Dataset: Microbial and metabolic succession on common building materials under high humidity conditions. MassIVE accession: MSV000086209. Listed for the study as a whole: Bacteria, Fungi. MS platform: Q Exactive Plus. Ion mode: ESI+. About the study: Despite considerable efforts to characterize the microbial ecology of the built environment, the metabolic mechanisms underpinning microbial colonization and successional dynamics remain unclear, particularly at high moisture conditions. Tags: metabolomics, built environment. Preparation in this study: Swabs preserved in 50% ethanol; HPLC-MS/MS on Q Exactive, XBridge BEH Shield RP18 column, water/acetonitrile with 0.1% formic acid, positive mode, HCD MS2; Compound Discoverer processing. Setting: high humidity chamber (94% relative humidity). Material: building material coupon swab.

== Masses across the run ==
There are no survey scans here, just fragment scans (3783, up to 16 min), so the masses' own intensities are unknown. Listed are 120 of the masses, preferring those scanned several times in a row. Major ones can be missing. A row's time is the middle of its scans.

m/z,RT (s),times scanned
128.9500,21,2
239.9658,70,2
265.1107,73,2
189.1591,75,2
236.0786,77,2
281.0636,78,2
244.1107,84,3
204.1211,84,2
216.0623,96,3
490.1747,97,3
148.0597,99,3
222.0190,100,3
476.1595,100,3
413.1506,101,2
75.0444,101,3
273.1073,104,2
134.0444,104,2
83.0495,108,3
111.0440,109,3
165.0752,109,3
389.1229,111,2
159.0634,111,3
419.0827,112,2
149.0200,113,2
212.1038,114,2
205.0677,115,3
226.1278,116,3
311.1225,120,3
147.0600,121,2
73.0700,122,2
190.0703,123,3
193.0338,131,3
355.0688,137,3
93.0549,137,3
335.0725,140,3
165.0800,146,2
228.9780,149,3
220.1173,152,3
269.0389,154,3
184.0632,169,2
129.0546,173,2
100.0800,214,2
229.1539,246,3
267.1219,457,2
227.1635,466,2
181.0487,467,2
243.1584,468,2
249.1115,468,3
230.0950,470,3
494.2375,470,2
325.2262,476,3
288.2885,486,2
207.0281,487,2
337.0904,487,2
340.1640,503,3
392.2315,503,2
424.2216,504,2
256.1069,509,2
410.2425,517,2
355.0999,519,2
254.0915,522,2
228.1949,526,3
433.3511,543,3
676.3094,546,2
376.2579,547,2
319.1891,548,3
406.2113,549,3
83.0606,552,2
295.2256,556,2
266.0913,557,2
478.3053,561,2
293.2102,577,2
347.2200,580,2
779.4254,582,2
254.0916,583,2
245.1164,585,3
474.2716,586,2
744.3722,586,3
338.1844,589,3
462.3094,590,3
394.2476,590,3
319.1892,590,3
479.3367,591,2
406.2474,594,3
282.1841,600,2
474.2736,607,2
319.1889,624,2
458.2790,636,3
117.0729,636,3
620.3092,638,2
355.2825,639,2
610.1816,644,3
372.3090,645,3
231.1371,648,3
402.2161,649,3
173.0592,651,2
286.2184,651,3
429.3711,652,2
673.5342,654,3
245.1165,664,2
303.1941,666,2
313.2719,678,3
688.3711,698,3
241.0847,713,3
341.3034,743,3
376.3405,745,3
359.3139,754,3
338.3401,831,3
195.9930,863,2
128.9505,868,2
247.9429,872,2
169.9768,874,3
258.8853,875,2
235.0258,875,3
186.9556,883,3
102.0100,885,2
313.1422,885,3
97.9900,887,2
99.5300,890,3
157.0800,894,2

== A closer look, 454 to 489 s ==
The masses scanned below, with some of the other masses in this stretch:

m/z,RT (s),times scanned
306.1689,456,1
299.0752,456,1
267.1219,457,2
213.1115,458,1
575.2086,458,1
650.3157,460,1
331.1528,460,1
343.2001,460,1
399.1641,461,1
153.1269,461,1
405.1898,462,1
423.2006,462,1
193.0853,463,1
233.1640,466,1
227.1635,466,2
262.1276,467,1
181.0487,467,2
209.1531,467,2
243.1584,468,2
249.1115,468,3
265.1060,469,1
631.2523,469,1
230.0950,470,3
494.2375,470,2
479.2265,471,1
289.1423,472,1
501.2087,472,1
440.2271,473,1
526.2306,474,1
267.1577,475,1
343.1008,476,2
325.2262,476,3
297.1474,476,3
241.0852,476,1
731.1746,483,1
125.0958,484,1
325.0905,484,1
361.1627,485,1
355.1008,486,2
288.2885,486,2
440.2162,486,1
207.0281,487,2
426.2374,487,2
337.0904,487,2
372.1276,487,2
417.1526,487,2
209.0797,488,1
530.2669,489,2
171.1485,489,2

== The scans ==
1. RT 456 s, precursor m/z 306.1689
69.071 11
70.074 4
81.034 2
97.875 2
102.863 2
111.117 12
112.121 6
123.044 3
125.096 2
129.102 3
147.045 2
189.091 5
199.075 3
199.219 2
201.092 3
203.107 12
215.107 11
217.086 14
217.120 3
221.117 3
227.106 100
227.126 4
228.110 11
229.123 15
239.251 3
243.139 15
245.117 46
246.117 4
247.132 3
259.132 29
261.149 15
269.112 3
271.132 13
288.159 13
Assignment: Ion formula C17H24NO4+; adduct and structure open.
Assigned peaks: 69.071 C5H9+ | 111.117 C8H15+ | 189.091 C12H13O2+ | 203.107 C13H15O2+ | 215.107 C14H15O2+ | 217.086 C13H13O3+ | 227.106 C15H15O2+ | 227.126 C12H19O4+ | 229.123 C15H17O2+ | 243.139 C16H19O2+ | 245.117 C15H17O3+ | 259.132 C16H19O3+ | 261.149 C16H21O3+ | 271.132 C17H19O3+ | 288.159 C17H22NO3+

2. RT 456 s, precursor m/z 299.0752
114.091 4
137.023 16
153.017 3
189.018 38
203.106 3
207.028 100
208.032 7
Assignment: Best ion formula, uncertain: C13H15O8+.
Assigned peaks: 137.023 C7H5O3+ | 207.028 C10H7O5+

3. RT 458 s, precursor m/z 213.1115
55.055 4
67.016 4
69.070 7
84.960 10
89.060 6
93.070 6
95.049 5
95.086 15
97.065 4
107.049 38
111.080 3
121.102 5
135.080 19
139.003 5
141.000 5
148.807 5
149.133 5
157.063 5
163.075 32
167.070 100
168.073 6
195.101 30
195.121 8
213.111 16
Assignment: Ion formula C11H17O4+; adduct and structure open.
Assigned peaks: 69.070 C5H9+ | 89.060 C4H9O2+ | 93.070 C7H9+ | 95.049 C6H7O+ | 95.086 C7H11+ | 97.065 C6H9O+ | 107.049 C7H7O+ | 121.102 C9H13+ | 135.080 C9H11O+ | 163.075 C10H11O2+ | 167.070 C9H11O3+ | 195.101 C11H15O3+ | 213.111 precursor

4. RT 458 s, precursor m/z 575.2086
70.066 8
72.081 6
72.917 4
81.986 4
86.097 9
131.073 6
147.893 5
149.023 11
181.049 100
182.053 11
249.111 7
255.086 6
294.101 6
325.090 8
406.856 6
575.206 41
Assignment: Best ion formula, uncertain: C27H36NaO12+.
Ranked candidates for C27H36O12 [M+Na]+: Lyoniside, COc1cc(C2c3c(cc(OC)c(O)c3OC)CC(CO)C2COC2OCC(O)C(O)C2O)cc(OC)c1O 24% | something else 76%
Assigned peaks: 149.023 C8H5O3+ | 181.049 C9H9O4+ | 249.111 C14H17O4+ | 255.086 C12H15O6+ | 575.206 precursor

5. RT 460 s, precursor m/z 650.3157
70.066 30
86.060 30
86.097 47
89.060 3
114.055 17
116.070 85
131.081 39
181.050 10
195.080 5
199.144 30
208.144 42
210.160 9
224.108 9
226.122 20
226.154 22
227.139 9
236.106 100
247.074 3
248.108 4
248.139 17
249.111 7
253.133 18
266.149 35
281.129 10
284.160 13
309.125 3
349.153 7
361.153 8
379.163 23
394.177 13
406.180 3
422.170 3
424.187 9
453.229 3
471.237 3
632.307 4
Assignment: Low-mass fragments fit 131.081 C5H11N2O2+, 116.070 C5H10NO2+, 114.055 C5H8NO2+, 86.097 C5H12N+, 86.060 C4H8NO+, 70.066 C4H8N+. Commonly read as 86.097 (leucine or isoleucine immonium), 70.066 (proline immonium), though other structures fit. Ranked ion formulas (unconfirmed): C34H44N5O8+ 0.11. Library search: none.

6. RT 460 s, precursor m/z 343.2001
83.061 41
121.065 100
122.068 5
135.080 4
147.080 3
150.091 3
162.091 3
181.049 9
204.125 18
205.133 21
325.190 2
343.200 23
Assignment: Ion C20H27N2O3+, likely [M+H]+ of C20H26N2O3; structure open.
Assigned peaks: 83.061 C4H7N2+ | 121.065 C8H9O+ | 135.080 C9H11O+ | 204.125 C12H16N2O+• | 205.133 C12H17N2O+ | 343.200 precursor

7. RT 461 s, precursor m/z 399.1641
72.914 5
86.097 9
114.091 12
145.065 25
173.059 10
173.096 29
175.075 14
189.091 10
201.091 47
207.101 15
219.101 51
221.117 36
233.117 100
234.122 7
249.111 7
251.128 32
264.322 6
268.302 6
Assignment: Best ion formula, uncertain: C19H27O9+.
Assigned peaks: 145.065 C10H9O+ | 173.059 C11H9O2+ | 173.096 C12H13O+ | 175.075 C11H11O2+ | 189.091 C12H13O2+ | 201.091 C13H13O2+ | 207.101 C12H15O3+ | 219.101 C13H15O3+ | 221.117 C13H17O3+ | 233.117 C14H17O3+ | 249.111 C14H17O4+ | 251.128 C14H19O4+

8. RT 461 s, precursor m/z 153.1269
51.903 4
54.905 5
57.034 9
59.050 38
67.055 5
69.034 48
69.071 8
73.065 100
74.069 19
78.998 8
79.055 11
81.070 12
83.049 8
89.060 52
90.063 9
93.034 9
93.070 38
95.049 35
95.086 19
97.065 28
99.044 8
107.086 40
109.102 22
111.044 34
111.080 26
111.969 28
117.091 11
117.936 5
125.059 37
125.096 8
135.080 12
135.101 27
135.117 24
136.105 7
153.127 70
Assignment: Ion C10H17O+, likely [M+H]+ of C10H16O; structure open.
Ranked candidates for C10H16O [M+H]+: 1(7),8-p-Menthadien-2-ol, C=C1CCC(C(=C)C)CC1O 7% | Myrtenol, CC1(C)C2CC=C(CO)C1C2 7% | Verbenol, CC1=CC(O)C2CC1C2(C)C 7% | Pinocarveol, C=C1C(O)CC2CC1C2(C)C 6% | something else 73%
Assigned peaks: 57.034 C3H5O+ | 59.050 C3H7O+ | 67.055 C5H7+ | 69.034 C4H5O+ | 69.071 C5H9+ | 73.065 C4H9O+ | 79.055 C6H7+ | 81.070 C6H9+ | 83.049 C5H7O+ | 93.070 C7H9+ | 95.049 C6H7O+ | 95.086 C7H11+ | 97.065 C6H9O+ | 107.086 C8H11+ | 109.102 C8H13+ | 111.080 C7H11O+ | 125.096 C8H13O+ | 135.117 C10H15+ | 153.127 precursor

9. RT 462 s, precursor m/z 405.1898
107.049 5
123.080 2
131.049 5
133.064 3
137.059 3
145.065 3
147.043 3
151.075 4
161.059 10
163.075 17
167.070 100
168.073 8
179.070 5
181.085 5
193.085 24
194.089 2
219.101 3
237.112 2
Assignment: Ion formula C22H29O7+; adduct and structure open.
Assigned peaks: 107.049 C7H7O+ | 131.049 C9H7O+ | 161.059 C10H9O2+ | 163.075 C10H11O2+ | 167.070 C9H11O3+ | 179.070 C10H11O3+ | 181.085 C10H13O3+ | 193.085 C11H13O3+

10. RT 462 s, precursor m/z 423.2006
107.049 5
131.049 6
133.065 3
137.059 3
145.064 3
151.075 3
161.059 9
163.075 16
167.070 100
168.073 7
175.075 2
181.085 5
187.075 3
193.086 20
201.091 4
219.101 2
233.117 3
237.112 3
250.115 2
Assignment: [M+H]+ of C22H30O8; best candidate, uncertain: 5,5'-Dimethoxysecoisolariciresinol, COc1cc(CC(CO)C(CO)Cc2cc(OC)c(O)c(OC)c2)cc(OC)c1O.
Ranked candidates for C22H30O8 [M+H]+: 5,5'-Dimethoxysecoisolariciresinol, COc1cc(CC(CO)C(CO)Cc2cc(OC)c(O)c(OC)c2)cc(OC)c1O 55% | COc1cc(CC(O)C(O)CC(O)CCc2cc(OC)c(O)c(OC)c2)ccc1O 4% | something else 41%
Assigned peaks: 107.049 C7H7O+ | 131.049 C9H7O+ | 161.059 C10H9O2+ | 163.075 C10H11O2+ | 167.070 C9H11O3+ | 181.085 C10H13O3+ | 193.086 C11H13O3+ | 201.091 C13H13O2+

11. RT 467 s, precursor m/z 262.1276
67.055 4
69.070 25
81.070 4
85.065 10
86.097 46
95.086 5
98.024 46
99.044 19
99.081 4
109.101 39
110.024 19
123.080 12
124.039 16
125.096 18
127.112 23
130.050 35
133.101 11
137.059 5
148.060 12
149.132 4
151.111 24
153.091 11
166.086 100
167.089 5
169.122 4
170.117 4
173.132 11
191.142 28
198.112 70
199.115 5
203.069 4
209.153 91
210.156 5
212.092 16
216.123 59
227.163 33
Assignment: Ion C11H20NO6+, likely [M+H]+ of C11H19NO6; structure open.
Ranked candidates for C11H19NO6 [M+H]+: Leucinopine, CC(C)CC(NC(CCC(=O)O)C(=O)O)C(=O)O 10% | Isoleucinopine, CCC(C)C(NC(CCC(=O)O)C(=O)O)C(=O)O 6% | 2-nitroundecanedioic acid, O=C(O)CCCCCCCCC(C(=O)O)[N+](=O)[O-] 4% | something else 80%
Assigned peaks: 69.070 C5H9+ | 81.070 C6H9+ | 85.065 C5H9O+ | 86.097 C5H12N+ | 95.086 C7H11+ | 98.024 C4H4NO2+ | 99.044 C5H7O2+ | 99.081 C6H11O+ | 109.101 C8H13+ | 110.024 C5H4NO2+ | 123.080 C8H11O+ | 124.039 C6H6NO2+ | 125.096 C8H13O+ | 127.112 C8H15O+ | 130.050 C5H8NO3+ | 133.101 C10H13+ | 137.059 C8H9O2+ | 148.060 C5H10NO4+ | 151.111 C10H15O+ | 153.091 C9H13O2+ | 166.086 C9H12NO2+ | 169.122 C10H17O2+ | 170.117 C9H16NO2+ | 198.112 C10H16NO3+ | 212.092 C10H14NO4+ | 216.123 C10H18NO4+

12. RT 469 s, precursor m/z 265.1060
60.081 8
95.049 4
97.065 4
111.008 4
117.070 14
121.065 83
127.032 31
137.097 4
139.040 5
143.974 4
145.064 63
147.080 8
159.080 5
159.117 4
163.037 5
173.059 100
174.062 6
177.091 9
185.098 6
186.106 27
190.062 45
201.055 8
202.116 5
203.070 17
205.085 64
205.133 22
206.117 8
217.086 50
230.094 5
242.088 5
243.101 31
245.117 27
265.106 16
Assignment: Ion formula C14H17O5+; adduct and structure open.
Ranked candidates for C14H16O5 [M+H]+: COC(=O)C12C=CC(=O)C3(OC)OCC(C=CC1)C23 14% | COC(=O)C1=CC(=O)C2(OC)OCC3C=CCC1C32 4% | something else 82%
Assigned peaks: 95.049 C6H7O+ | 97.065 C6H9O+ | 111.008 C5H3O3+ | 117.070 C9H9+ | 121.065 C8H9O+ | 137.097 C9H13O+ | 145.064 C10H9O+ | 147.080 C10H11O+ | 159.080 C11H11O+ | 159.117 C12H15+ | 173.059 C11H9O2+ | 177.091 C11H13O2+ | 190.062 C11H10O3+• | 201.055 C12H9O3+ | 203.070 C12H11O3+ | 205.085 C12H13O3+ | 217.086 C13H13O3+ | 265.106 precursor

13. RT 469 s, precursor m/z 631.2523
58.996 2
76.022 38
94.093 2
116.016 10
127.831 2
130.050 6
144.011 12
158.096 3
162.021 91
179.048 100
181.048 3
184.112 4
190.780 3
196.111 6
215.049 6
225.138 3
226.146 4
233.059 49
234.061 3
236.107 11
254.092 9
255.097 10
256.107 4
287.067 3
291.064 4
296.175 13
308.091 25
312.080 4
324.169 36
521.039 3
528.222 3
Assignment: Ion formula C29H39N6O8S+; adduct and structure open.
Assigned peaks: 76.022 C2H6NS+ | 116.016 C4H6NOS+ | 130.050 C5H8NO3+ | 144.011 C5H6NO2S+ | 162.021 C5H8NO3S+ | 255.097 C11H15N2O5+

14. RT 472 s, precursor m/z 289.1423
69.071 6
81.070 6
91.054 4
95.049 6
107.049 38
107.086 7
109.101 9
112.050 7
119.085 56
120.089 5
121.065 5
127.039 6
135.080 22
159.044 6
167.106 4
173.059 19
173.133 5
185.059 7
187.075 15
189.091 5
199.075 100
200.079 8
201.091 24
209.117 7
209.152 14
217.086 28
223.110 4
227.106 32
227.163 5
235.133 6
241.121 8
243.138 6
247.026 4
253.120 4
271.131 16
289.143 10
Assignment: Ion formula C17H21O4+; adduct and structure open.
Assigned peaks: 69.071 C5H9+ | 81.070 C6H9+ | 91.054 C7H7+ | 95.049 C6H7O+ | 107.049 C7H7O+ | 107.086 C8H11+ | 109.101 C8H13+ | 119.085 C9H11+ | 121.065 C8H9O+ | 127.039 C6H7O3+ | 135.080 C9H11O+ | 159.044 C10H7O2+ | 167.106 C10H15O2+ | 173.059 C11H9O2+ | 173.133 C13H17+ | 185.059 C12H9O2+ | 187.075 C12H11O2+ | 189.091 C12H13O2+ | 199.075 C13H11O2+ | 201.091 C13H13O2+ | 209.117 C12H17O3+ | 217.086 C13H13O3+ | 223.110 C16H15O+ | 227.106 C15H15O2+ | 235.133 C14H19O3+ | 241.121 C16H17O2+ | 243.138 C16H19O2+ | 271.131 C17H19O3+ | 289.143 precursor

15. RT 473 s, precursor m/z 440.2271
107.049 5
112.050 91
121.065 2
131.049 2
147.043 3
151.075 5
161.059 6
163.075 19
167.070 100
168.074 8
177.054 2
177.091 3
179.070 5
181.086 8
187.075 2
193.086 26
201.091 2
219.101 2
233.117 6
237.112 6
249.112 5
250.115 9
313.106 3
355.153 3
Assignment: Ion C22H34NO8+, likely [M+NH4]+ of C22H30O8; structure open.
Ranked candidates for C22H30O8 [M+NH4]+: 5,5'-Dimethoxysecoisolariciresinol, COc1cc(CC(CO)C(CO)Cc2cc(OC)c(O)c(OC)c2)cc(OC)c1O 34% | COc1cc(CC(O)C(O)CC(O)CCc2cc(OC)c(O)c(OC)c2)ccc1O 5% | something else 61%
Assigned peaks: 107.049 C7H7O+ | 151.075 C9H11O2+ | 161.059 C10H9O2+ | 163.075 C10H11O2+ | 167.070 C9H11O3+ | 179.070 C10H11O3+ | 181.086 C10H13O3+ | 193.086 C11H13O3+ | 233.117 C14H17O3+ | 237.112 C13H17O4+ | 249.112 C14H17O4+

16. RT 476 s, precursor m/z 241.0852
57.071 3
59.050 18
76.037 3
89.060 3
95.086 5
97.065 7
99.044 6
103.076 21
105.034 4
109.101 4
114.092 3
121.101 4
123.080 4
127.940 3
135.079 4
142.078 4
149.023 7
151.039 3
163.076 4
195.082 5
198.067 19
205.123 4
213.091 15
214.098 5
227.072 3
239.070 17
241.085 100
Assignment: Ion formula C15H13O3+; adduct and structure open.

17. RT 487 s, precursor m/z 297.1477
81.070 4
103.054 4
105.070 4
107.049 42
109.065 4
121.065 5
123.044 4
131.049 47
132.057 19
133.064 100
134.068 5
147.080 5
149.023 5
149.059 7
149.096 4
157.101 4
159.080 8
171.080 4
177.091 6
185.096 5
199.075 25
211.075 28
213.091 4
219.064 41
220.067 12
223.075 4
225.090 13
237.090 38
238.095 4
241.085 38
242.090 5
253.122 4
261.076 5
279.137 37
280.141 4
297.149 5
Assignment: Ion formula C19H21O3+; adduct and structure open.
Assigned peaks: 103.054 C8H7+ | 105.070 C8H9+ | 107.049 C7H7O+ | 121.065 C8H9O+ | 123.044 C7H7O2+ | 131.049 C9H7O+ | 132.057 C9H8O+• | 133.064 C9H9O+ | 147.080 C10H11O+ | 149.023 C8H5O3+ | 149.059 C9H9O2+ | 159.080 C11H11O+ | 171.080 C12H11O+ | 177.091 C11H13O2+ | 185.096 C13H13O+ | 199.075 C13H11O2+ | 211.075 C14H11O2+ | 213.091 C14H13O2+ | 223.075 C15H11O2+ | 225.090 C15H13O2+ | 237.090 C16H13O2+ | 241.085 C15H13O3+ | 279.137 C19H19O2+ | 297.149 precursor

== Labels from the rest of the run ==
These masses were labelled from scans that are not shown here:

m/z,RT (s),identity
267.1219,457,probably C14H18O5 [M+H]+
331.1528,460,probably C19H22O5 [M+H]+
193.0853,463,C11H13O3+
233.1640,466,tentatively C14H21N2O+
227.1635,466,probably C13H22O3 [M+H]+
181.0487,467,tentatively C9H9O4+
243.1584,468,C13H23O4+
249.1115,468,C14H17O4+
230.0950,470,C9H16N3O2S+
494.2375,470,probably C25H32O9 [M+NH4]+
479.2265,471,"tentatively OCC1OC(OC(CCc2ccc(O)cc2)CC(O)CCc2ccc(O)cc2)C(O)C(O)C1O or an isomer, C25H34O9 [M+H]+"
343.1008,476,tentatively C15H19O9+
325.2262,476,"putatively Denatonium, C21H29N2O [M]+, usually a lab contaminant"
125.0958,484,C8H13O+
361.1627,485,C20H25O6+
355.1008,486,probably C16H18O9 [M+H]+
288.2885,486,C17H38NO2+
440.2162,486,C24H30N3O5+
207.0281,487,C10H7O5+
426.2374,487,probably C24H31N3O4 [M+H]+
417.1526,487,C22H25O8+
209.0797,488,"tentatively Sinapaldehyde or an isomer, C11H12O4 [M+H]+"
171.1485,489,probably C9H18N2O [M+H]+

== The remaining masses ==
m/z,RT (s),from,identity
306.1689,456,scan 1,C17H24NO4+
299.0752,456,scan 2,tentatively C13H15O8+
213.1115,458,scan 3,C11H17O4+
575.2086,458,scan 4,tentatively C27H36NaO12+
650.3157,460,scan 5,no label
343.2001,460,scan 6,probably C20H26N2O3 [M+H]+
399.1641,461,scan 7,tentatively C19H27O9+
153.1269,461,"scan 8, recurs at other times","probably C10H16O [M+H]+ (perhaps background, or a peak's tail)"
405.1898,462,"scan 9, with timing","probably [M+H-H2O]+ of the molecule that gives 423.2006 (tentatively 5,5'-Dimethoxysecoisolariciresinol)"
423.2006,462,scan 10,"tentatively 5,5'-Dimethoxysecoisolariciresinol, C22H30O8 [M+H]+"
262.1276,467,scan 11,probably C11H19NO6 [M+H]+
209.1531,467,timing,probably [M+H-H2O]+ of the molecule that gives 227.1635 (C13H22O3)
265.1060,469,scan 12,C14H17O5+
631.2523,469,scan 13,C29H39N6O8S+
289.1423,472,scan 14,C17H21O4+
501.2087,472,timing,probably [M+Na]+ of the molecule that gives 479.2265 (C25H34O9)
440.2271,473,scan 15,probably C22H30O8 [M+NH4]+
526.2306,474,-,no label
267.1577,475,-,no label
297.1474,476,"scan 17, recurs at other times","C19H21O3+ (perhaps background, or a peak's tail)"
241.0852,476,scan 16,probably C15H13O3+
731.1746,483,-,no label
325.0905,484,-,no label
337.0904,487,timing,probably [M+H-H2O]+ of the molecule that gives 355.1008 (C16H18O9)
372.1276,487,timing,probably [M+NH4]+ of the molecule that gives 355.1008 (C16H18O9)
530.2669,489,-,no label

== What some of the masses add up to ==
- At 462 s, 2 masses probably come from one molecule, tentatively 5,5'-Dimethoxysecoisolariciresinol (C22H30O8): 423.2006 [M+H]+ and 405.1898 [M+H-H2O]+.
- At 466 s, 2 masses probably come from one molecule, C13H22O3: 227.1635 [M+H]+ and 209.1531 [M+H-H2O]+.
- At 471 s, 2 masses probably come from one molecule, tentatively OCC1OC(OC(CCc2ccc(O)cc2)CC(O)CCc2ccc(O)cc2)C(O)C(O)C1O or an isomer (C25H34O9): 479.2265 [M+H]+ and 501.2087 [M+Na]+.
- At 486 s, 3 masses probably come from one molecule, C16H18O9: 355.1008 [M+H]+, 372.1276 [M+NH4]+ and 337.0904 [M+H-H2O]+.